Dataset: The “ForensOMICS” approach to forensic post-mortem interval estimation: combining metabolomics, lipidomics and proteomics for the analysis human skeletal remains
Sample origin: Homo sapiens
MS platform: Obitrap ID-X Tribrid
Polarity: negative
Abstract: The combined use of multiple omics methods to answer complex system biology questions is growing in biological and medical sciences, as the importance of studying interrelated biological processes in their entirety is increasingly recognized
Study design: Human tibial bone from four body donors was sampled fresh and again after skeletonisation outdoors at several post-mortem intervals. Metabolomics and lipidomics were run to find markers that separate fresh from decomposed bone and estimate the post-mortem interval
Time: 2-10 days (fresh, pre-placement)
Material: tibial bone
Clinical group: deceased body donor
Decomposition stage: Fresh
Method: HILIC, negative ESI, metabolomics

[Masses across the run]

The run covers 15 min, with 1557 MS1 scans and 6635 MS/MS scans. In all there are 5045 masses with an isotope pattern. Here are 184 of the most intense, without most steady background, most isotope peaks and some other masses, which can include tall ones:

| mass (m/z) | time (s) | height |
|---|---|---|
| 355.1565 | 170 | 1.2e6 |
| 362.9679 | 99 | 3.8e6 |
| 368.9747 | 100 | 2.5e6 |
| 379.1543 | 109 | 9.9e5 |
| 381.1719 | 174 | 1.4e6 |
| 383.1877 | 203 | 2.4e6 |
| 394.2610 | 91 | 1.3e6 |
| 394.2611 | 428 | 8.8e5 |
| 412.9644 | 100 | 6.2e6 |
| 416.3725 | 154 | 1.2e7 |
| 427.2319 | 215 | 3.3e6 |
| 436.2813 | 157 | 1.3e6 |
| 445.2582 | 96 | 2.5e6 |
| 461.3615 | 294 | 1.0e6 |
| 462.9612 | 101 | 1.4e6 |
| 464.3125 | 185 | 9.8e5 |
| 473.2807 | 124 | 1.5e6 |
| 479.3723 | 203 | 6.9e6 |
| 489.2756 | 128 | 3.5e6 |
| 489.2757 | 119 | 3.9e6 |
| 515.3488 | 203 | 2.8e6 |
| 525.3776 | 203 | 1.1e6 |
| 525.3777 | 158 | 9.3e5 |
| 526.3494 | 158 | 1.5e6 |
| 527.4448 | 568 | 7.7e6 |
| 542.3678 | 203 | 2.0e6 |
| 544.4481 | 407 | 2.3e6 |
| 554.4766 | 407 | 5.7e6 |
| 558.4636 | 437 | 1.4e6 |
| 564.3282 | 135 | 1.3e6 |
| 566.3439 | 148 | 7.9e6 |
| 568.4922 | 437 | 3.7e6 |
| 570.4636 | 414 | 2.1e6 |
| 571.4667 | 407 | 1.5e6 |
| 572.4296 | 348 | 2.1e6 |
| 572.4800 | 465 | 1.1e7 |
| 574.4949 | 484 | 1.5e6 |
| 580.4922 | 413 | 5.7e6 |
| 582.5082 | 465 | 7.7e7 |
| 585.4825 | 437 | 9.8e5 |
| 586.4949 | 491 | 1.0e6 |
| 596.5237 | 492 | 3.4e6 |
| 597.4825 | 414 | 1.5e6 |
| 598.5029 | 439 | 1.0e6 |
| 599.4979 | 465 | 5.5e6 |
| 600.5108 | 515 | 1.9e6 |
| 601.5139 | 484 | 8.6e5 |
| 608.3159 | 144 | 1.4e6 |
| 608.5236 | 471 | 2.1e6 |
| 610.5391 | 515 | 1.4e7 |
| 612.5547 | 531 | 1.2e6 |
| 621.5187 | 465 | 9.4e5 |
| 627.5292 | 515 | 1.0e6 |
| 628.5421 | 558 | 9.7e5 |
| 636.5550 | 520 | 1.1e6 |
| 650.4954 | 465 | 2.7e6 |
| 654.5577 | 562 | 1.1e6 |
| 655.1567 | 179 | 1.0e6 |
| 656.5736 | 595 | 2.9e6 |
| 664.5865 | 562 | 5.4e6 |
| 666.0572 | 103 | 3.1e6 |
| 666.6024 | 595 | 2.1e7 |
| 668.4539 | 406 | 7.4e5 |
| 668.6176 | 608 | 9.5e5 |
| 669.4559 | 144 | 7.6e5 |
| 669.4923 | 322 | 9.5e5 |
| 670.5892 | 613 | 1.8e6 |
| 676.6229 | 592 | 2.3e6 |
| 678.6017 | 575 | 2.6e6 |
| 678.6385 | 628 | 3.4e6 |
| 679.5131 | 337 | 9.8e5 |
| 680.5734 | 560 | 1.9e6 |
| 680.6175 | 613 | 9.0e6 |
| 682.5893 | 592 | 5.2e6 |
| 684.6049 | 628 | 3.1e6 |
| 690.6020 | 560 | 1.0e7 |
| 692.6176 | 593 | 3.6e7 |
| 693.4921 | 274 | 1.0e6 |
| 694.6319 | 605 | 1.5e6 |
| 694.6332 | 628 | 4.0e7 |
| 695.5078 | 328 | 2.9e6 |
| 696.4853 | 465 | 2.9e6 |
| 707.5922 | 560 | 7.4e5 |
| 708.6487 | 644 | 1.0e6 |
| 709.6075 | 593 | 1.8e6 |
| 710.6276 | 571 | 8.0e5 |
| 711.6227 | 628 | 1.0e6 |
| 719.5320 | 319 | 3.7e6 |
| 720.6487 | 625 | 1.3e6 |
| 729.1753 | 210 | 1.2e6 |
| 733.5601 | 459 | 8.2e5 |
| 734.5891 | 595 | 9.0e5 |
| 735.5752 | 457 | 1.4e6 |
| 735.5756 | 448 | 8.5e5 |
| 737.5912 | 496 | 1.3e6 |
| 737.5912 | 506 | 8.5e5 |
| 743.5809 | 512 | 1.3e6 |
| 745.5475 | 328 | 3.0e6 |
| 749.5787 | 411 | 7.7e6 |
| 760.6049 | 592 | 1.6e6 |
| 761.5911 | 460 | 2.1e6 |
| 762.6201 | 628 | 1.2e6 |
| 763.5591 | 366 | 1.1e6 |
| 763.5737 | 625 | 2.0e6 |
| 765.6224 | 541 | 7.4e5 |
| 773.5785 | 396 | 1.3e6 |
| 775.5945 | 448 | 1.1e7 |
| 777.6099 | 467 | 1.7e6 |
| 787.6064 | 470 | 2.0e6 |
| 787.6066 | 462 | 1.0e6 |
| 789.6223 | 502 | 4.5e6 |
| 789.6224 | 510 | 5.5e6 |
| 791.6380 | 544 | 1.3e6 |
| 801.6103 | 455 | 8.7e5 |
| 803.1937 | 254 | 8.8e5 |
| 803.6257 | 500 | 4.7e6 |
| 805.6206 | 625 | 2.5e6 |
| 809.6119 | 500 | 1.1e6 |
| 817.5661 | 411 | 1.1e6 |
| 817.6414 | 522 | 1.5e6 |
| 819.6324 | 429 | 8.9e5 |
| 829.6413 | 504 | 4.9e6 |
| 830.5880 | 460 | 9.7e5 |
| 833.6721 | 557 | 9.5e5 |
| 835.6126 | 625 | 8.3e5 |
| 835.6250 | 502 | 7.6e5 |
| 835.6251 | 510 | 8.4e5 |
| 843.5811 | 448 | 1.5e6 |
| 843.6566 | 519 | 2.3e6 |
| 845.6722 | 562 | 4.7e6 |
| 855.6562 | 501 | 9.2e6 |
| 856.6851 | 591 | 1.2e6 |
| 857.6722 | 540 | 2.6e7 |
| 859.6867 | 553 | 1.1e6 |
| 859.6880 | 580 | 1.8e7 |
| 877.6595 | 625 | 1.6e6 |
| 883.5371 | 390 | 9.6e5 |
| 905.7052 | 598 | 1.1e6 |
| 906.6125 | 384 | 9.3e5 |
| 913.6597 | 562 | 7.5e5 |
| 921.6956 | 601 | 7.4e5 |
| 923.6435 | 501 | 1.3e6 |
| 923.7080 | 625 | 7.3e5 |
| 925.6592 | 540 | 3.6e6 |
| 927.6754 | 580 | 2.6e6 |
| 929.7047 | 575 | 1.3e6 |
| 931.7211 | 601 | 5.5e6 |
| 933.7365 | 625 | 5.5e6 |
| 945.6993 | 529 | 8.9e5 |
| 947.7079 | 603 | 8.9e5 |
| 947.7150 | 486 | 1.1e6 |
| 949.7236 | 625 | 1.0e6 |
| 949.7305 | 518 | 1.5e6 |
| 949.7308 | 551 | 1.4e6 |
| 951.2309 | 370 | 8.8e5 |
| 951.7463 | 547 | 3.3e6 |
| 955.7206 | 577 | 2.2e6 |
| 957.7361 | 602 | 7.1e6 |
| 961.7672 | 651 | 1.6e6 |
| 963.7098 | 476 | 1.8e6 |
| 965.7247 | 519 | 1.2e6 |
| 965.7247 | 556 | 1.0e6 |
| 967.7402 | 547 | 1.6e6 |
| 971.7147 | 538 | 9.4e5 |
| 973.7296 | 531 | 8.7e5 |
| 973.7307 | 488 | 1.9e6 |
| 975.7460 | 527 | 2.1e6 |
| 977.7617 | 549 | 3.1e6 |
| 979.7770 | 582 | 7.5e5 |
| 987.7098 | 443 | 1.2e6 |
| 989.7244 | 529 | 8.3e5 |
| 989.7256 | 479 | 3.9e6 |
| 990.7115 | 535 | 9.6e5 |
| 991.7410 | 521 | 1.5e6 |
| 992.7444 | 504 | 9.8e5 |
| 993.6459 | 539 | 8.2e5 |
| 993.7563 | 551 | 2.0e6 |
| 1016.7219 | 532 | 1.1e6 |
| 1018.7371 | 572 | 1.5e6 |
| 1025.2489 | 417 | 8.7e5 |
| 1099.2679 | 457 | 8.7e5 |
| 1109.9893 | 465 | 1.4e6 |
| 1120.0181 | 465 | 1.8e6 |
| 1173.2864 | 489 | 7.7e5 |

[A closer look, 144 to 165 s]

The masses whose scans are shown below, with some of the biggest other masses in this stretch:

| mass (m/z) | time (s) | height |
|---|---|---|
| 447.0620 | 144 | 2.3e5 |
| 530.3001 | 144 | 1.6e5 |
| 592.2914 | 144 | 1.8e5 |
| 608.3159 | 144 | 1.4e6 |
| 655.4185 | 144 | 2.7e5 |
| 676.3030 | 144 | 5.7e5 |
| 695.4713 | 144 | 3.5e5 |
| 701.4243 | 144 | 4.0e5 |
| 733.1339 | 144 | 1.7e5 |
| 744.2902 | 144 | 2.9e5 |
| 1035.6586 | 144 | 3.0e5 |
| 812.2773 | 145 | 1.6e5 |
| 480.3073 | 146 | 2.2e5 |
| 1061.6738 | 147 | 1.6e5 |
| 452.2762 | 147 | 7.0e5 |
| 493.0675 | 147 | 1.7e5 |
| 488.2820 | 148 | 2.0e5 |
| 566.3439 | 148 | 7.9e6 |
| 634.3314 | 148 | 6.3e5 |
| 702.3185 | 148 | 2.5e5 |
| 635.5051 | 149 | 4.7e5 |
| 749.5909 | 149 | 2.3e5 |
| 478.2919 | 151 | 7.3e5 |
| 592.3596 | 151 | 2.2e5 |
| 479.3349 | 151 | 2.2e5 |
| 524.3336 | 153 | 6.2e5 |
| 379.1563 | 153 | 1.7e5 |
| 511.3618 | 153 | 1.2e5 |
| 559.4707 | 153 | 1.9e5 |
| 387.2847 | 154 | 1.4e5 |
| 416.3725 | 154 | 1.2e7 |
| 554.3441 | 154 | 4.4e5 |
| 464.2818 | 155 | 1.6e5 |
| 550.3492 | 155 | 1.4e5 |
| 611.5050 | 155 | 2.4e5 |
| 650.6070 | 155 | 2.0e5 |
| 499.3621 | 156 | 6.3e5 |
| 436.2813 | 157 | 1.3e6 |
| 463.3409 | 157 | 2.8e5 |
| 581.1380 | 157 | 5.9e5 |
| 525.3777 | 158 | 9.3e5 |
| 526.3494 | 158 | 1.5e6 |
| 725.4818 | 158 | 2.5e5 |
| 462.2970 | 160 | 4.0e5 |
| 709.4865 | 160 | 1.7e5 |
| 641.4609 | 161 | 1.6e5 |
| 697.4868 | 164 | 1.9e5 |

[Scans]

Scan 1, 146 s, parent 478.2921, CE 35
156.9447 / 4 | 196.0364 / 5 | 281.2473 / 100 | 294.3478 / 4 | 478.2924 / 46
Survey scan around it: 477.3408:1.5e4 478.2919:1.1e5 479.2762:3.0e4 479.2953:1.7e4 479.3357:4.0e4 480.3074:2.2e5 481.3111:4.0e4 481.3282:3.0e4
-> Probably LPE 18:1, C23H46NO7P, as [M-H]-.
Annotated peaks:
  m/z 196.0364 C5H11NO5P-
  m/z 281.2473 C18H33O2- loss of C5H12NO5P
  m/z 478.2924 C23H45NO7P- precursor

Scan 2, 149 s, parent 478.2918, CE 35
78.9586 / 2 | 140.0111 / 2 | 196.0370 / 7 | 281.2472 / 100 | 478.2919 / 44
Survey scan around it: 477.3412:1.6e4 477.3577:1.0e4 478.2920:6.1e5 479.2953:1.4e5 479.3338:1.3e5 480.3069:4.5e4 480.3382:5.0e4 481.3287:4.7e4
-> lysophosphatidylethanolamine; LPE 18:1; C23H46NO7P; [M-H]-.
Annotated peaks:
  m/z 196.0370 C5H11NO5P-
  m/z 281.2472 C18H33O2- loss of C5H12NO5P
  m/z 478.2919 C23H45NO7P- precursor

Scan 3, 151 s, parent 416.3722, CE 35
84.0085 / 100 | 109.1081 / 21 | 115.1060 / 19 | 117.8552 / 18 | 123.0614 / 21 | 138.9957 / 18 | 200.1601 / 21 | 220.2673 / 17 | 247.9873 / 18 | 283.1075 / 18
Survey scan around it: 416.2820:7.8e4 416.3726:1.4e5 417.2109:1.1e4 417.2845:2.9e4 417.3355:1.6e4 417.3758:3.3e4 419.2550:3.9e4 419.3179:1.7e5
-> Ranked ion formulas (unconfirmed): C24H50NO4-, score 0.08. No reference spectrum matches.

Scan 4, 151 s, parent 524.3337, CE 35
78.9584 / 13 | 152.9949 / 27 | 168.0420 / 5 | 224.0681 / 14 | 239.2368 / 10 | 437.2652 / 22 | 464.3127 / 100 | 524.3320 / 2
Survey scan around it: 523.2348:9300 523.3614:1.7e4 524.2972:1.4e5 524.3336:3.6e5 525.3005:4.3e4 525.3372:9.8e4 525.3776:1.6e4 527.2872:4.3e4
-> Likely formula C24H50NO6P ([M+HCOO]-, ion C25H51NO8P-).
Annotated peaks:
  m/z 78.9584 O3P-
  m/z 152.9949 C3H6O5P-
  m/z 168.0420 C4H11NO4P-
  m/z 224.0681 C7H15NO5P-
  m/z 239.2368 C16H31O-
  m/z 437.2652 C21H42O7P- loss of C4H9NO
  m/z 464.3127 C23H47NO6P- loss of C2H4O2
  m/z 524.3320 C25H51NO8P- precursor

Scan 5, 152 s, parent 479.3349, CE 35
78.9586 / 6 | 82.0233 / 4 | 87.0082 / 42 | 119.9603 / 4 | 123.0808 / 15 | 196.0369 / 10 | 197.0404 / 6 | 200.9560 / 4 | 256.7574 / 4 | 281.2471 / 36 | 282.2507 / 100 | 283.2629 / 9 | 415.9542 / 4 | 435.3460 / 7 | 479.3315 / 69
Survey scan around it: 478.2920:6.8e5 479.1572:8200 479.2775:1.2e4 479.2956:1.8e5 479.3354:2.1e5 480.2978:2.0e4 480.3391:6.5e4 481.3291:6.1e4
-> Ion formula probably C28H47O6-. This scan alone may not settle the call.
Ranked candidates for C27H46O4 [M+HCOO]-:
  24% 3alpha,7alpha,12alpha-trihydroxy-5beta-cholestan-26-al, CC(C=O)CCCC(C)C1CCC2C3C(O)CC4CC(O)CCC4(C)C3CC(O)C12C
  7% cholest-7-en-3beta,5alpha,6alpha,9alpha-tetrol, CC(C)CCCC(C)C1CCC2C3=CC(O)C4(O)CC(O)CCC4(C)C3(O)CCC21C
  69% something else
Annotated peaks:
  m/z 87.0082 C3H3O3-
  m/z 123.0808 C8H11O-
  m/z 281.2471 C18H33O2- loss of C10H14O4
  m/z 283.2629 C18H35O2- loss of C10H12O4
  m/z 435.3460 C27H47O4- loss of CO2
  m/z 479.3315 C28H47O6- precursor

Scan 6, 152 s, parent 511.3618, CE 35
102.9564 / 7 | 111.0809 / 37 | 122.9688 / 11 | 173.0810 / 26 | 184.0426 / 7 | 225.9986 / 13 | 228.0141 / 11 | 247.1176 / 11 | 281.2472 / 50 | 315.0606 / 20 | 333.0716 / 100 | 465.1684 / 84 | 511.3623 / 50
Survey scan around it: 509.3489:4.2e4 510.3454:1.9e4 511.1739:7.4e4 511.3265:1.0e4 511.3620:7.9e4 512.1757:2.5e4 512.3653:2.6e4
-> Ion formula probably C29H51O7-. This ion alone may not settle the call. Much of the strong signal is not assigned to this ion. The spectrum may be mixed.

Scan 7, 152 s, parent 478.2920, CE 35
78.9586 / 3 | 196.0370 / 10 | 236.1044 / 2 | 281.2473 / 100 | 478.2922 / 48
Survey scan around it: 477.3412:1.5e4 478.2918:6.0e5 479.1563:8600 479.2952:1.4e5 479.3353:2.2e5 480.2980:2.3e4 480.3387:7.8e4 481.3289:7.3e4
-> [M-H]- of LPE 18:1, C23H46NO7P (rule-based lipid annotation). Double-bond position and branching are not determined.
Annotated peaks:
  m/z 196.0370 C5H11NO5P-
  m/z 281.2473 C18H33O2- loss of C5H12NO5P
  m/z 478.2922 C23H45NO7P- precursor

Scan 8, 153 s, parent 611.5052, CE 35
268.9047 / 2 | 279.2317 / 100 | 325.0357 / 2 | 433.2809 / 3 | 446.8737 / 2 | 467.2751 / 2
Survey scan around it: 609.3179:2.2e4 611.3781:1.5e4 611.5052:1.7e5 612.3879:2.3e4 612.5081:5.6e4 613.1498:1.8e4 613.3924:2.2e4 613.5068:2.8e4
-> Ion formula probably C40H67O4-.
Annotated peaks:
  m/z 279.2317 C18H31O2-

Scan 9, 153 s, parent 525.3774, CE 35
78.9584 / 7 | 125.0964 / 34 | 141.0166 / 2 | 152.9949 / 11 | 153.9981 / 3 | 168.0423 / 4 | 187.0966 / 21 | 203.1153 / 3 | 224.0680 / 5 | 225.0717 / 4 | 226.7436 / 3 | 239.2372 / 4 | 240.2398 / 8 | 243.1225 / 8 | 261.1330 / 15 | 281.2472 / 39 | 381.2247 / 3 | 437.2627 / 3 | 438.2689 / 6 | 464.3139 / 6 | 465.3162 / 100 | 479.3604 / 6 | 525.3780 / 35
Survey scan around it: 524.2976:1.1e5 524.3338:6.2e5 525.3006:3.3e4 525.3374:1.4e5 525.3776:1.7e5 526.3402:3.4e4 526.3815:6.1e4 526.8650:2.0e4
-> Composition C30H53O7-; not identified further.
Annotated peaks:
  m/z 125.0964 C8H13O-
  m/z 187.0966 C9H15O4-
  m/z 239.2372 C16H31O-
  m/z 243.1225 C12H19O5-
  m/z 261.1330 C12H21O6-
  m/z 281.2472 C18H33O2-
  m/z 465.3162 C27H45O6- loss of C3H8O
  m/z 525.3780 C30H53O7- precursor

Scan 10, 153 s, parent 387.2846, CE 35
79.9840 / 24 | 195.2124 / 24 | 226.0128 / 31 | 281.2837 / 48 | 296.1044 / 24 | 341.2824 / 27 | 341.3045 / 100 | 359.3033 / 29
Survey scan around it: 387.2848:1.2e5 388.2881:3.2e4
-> Ion formula probably C20H39N2O5-. Much of the strong signal is not assigned to this ion.

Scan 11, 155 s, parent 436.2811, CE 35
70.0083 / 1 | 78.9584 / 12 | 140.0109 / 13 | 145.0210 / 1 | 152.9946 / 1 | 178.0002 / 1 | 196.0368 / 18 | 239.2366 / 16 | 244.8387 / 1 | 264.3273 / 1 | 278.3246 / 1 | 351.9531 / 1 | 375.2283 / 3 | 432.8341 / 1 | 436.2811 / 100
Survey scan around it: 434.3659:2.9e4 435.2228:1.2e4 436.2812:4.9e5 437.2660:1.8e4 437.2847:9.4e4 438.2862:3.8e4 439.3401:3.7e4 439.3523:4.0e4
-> Composition C21H43NO6P-; not identified further.
Annotated peaks:
  m/z 78.9584 O3P-
  m/z 140.0109 C2H7NO4P-
  m/z 152.9946 C3H6O5P-
  m/z 196.0368 C5H11NO5P-
  m/z 239.2366 C16H31O- loss of C5H12NO5P
  m/z 375.2283 C19H36O5P- loss of C2H7NO
  m/z 436.2811 C21H43NO6P- precursor

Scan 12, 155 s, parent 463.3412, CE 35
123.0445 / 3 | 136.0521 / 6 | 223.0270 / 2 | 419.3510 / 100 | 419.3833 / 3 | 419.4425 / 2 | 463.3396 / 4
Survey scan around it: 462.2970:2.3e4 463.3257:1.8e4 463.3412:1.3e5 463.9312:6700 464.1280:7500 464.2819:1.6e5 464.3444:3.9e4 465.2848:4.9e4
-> Composition C28H47O5-; not identified further.
Annotated peaks:
  m/z 419.3510 C27H47O3- loss of CO2
  m/z 463.3396 C28H47O5- precursor

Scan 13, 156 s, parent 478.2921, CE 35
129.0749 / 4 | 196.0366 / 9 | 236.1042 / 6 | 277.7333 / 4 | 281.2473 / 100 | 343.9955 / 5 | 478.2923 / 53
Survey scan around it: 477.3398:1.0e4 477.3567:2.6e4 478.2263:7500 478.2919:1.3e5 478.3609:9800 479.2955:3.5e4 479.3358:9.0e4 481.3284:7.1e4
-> Lipid: LPE 18:1 (C23H46NO7P, [M-H]-).
Annotated peaks:
  m/z 196.0366 C5H11NO5P-
  m/z 236.1042 C9H19NO4P-
  m/z 281.2473 C18H33O2- loss of C5H12NO5P
  m/z 478.2923 C23H45NO7P- precursor

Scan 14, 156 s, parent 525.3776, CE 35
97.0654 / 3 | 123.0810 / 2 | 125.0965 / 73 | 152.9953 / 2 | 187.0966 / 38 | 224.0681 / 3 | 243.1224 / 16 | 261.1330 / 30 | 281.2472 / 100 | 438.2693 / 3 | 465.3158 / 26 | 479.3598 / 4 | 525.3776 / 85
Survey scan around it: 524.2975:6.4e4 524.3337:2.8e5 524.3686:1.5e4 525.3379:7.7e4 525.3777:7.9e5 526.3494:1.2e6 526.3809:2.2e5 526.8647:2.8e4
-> Composition C30H53O7-; not identified further. Likely class: Glycerolipids.
Annotated peaks:
  m/z 125.0965 C8H13O-
  m/z 187.0966 C9H15O4-
  m/z 243.1224 C12H19O5-
  m/z 261.1330 C12H21O6-
  m/z 281.2472 C18H33O2-
  m/z 465.3158 C27H45O6- loss of C3H8O
  m/z 525.3776 C30H53O7- precursor

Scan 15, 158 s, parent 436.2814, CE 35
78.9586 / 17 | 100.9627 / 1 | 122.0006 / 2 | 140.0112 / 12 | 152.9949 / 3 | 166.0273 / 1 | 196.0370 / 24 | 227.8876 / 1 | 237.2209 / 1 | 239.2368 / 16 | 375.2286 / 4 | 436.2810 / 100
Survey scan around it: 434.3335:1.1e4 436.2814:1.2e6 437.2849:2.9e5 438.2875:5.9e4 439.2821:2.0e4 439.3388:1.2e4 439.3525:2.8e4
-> Composition C21H43NO6P-; not identified further. Likely class: Glycerophospholipids.
Annotated peaks:
  m/z 78.9586 O3P-
  m/z 122.0006 C2H5NO3P-
  m/z 140.0112 C2H7NO4P-
  m/z 152.9949 C3H6O5P-
  m/z 196.0370 C5H11NO5P-
  m/z 237.2209 C16H29O- loss of C5H14NO5P
  m/z 239.2368 C16H31O- loss of C5H12NO5P
  m/z 375.2286 C19H36O5P- loss of C2H7NO
  m/z 436.2810 C21H43NO6P- precursor

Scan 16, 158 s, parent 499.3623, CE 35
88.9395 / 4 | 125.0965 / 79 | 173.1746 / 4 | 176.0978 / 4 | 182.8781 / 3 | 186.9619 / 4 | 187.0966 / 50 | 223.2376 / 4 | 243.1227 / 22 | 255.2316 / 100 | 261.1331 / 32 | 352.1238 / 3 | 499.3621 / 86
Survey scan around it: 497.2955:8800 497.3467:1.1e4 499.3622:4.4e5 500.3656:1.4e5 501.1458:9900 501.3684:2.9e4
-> Composition C28H51O7-; not identified further.
Annotated peaks:
  m/z 125.0965 C8H13O-
  m/z 187.0966 C9H15O4-
  m/z 243.1227 C12H19O5-
  m/z 255.2316 C16H31O2-
  m/z 261.1331 C12H21O6-
  m/z 499.3621 C28H51O7- precursor

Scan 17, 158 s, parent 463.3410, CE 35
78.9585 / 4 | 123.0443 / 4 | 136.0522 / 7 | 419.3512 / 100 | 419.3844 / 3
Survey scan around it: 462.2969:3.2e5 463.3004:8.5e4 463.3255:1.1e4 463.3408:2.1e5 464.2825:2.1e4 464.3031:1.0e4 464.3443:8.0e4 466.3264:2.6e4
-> Composition C28H47O5-; not identified further.
Annotated peaks:
  m/z 123.0443 C7H7O2-
  m/z 419.3512 C27H47O3- loss of CO2

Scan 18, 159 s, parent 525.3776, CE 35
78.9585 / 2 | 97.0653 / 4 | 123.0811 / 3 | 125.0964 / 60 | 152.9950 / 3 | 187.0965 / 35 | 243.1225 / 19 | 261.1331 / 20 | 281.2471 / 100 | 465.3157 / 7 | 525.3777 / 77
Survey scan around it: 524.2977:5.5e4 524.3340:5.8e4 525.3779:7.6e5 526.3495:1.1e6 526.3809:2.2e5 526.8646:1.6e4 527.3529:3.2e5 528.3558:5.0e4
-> Composition C30H53O7-; not identified further. Likely class: Glycerolipids.
Annotated peaks:
  m/z 125.0964 C8H13O-
  m/z 187.0965 C9H15O4-
  m/z 243.1225 C12H19O5-
  m/z 261.1331 C12H21O6-
  m/z 281.2471 C18H33O2-
  m/z 465.3157 C27H45O6- loss of C3H8O
  m/z 525.3777 C30H53O7- precursor

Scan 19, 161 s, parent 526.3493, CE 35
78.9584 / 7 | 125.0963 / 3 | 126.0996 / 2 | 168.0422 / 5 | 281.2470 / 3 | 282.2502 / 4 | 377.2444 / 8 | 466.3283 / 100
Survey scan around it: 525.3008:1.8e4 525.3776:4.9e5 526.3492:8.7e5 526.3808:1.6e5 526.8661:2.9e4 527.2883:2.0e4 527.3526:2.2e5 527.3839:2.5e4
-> Likely formula C24H52NO6P ([M+HCOO]-, ion C25H53NO8P-). Likely class: Glycerophospholipids.
Annotated peaks:
  m/z 78.9584 O3P-
  m/z 168.0422 C4H11NO4P-
  m/z 377.2444 C19H38O5P- loss of C6H15NO3
  m/z 466.3283 C23H49NO6P- loss of C2H4O2

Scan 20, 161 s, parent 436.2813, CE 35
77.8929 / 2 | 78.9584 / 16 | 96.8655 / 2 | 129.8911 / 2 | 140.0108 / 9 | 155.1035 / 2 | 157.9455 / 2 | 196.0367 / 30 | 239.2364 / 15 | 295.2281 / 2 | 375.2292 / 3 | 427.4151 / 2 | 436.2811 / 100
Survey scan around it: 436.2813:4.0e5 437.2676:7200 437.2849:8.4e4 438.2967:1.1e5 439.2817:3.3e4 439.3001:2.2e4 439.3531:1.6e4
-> Composition C21H43NO6P-; not identified further. Likely class: Glycerophospholipids.
Annotated peaks:
  m/z 78.9584 O3P-
  m/z 140.0108 C2H7NO4P-
  m/z 196.0367 C5H11NO5P-
  m/z 239.2364 C16H31O- loss of C5H12NO5P
  m/z 295.2281 C18H31O3-
  m/z 375.2292 C19H36O5P- loss of C2H7NO
  m/z 436.2811 C21H43NO6P- precursor

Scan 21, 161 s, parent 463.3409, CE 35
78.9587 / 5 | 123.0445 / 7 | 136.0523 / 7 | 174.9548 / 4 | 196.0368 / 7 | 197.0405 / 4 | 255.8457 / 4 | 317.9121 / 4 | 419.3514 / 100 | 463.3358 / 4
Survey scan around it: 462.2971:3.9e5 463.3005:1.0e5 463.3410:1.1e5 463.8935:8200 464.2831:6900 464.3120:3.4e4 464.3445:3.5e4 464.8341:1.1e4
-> Composition C28H47O5-; not identified further.
Annotated peaks:
  m/z 123.0445 C7H7O2-
  m/z 419.3514 C27H47O3- loss of CO2
  m/z 463.3358 C28H47O5- precursor

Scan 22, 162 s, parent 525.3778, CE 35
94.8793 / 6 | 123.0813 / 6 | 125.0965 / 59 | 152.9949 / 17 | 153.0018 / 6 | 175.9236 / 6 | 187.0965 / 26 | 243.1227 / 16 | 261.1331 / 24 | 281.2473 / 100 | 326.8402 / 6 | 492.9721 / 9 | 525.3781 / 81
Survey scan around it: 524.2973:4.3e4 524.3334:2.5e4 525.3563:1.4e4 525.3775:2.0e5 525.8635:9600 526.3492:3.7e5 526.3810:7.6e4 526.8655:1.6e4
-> Composition C30H53O7-; not identified further. Likely class: Glycerolipids.
Annotated peaks:
  m/z 123.0813 C8H11O-
  m/z 125.0965 C8H13O-
  m/z 187.0965 C9H15O4-
  m/z 243.1227 C12H19O5-
  m/z 261.1331 C12H21O6-
  m/z 281.2473 C18H33O2-
  m/z 525.3781 C30H53O7- precursor

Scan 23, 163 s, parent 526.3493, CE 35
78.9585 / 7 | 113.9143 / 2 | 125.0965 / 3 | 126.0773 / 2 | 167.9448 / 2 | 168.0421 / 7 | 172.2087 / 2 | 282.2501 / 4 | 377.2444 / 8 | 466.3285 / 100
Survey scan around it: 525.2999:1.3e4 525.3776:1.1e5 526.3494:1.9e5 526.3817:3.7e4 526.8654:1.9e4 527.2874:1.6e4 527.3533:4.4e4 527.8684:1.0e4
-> Likely formula C24H52NO6P ([M+HCOO]-, ion C25H53NO8P-). Likely class: Glycerophospholipids.
Annotated peaks:
  m/z 78.9585 O3P-
  m/z 168.0421 C4H11NO4P-
  m/z 377.2444 C19H38O5P- loss of C6H15NO3
  m/z 466.3285 C23H49NO6P- loss of C2H4O2

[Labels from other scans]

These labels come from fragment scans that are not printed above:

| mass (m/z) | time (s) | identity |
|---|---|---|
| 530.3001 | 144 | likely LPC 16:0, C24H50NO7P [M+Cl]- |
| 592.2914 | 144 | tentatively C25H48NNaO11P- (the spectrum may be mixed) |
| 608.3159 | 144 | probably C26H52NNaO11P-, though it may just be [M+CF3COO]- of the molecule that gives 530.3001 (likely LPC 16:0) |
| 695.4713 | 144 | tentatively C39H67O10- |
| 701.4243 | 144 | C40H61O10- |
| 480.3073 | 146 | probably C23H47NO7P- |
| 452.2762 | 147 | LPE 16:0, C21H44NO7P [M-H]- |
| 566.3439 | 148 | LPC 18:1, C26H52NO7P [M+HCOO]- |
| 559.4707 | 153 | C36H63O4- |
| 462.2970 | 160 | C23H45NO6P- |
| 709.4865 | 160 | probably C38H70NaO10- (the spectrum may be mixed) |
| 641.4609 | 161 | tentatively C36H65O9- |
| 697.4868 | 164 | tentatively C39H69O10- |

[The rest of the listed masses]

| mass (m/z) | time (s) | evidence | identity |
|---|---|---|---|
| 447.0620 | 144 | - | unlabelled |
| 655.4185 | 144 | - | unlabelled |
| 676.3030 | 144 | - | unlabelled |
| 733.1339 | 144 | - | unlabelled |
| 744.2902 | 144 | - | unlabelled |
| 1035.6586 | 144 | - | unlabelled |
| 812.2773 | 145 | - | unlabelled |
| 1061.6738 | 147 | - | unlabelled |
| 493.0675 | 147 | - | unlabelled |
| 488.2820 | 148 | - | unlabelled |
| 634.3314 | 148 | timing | probably [M+HCOO+HCOONa]- of the molecule that gives 566.3439 (LPC 18:1) |
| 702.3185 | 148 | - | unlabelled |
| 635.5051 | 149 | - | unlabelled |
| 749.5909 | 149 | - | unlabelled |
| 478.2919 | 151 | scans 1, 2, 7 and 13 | likely LPE 18:1, C23H46NO7P [M-H]- |
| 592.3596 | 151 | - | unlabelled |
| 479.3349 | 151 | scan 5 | tentatively C28H47O6- |
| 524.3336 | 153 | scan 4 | probably C24H50NO6P [M+HCOO]- |
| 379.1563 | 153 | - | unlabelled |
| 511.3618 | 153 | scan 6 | tentatively C29H51O7- (the spectrum may be mixed) |
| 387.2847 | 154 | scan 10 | tentatively C20H39N2O5- (the spectrum may be mixed) |
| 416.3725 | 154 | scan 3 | unlabelled |
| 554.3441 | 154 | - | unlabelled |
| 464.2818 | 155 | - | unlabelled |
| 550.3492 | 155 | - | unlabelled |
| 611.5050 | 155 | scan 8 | tentatively C40H67O4- |
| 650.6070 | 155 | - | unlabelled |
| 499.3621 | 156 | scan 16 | C28H51O7- |
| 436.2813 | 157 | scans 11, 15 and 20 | C21H43NO6P- |
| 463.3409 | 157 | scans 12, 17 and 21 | C28H47O5- |
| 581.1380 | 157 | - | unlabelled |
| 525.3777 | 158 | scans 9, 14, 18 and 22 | C30H53O7- |
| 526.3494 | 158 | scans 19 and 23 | probably C24H52NO6P [M+HCOO]- |
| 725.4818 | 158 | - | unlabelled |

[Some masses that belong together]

- At 148 s, 2 masses probably come from one molecule, LPC 18:1 (C26H52NO7P): 566.3439 [M+HCOO]- and 634.3314 [M+HCOO+HCOONa]-.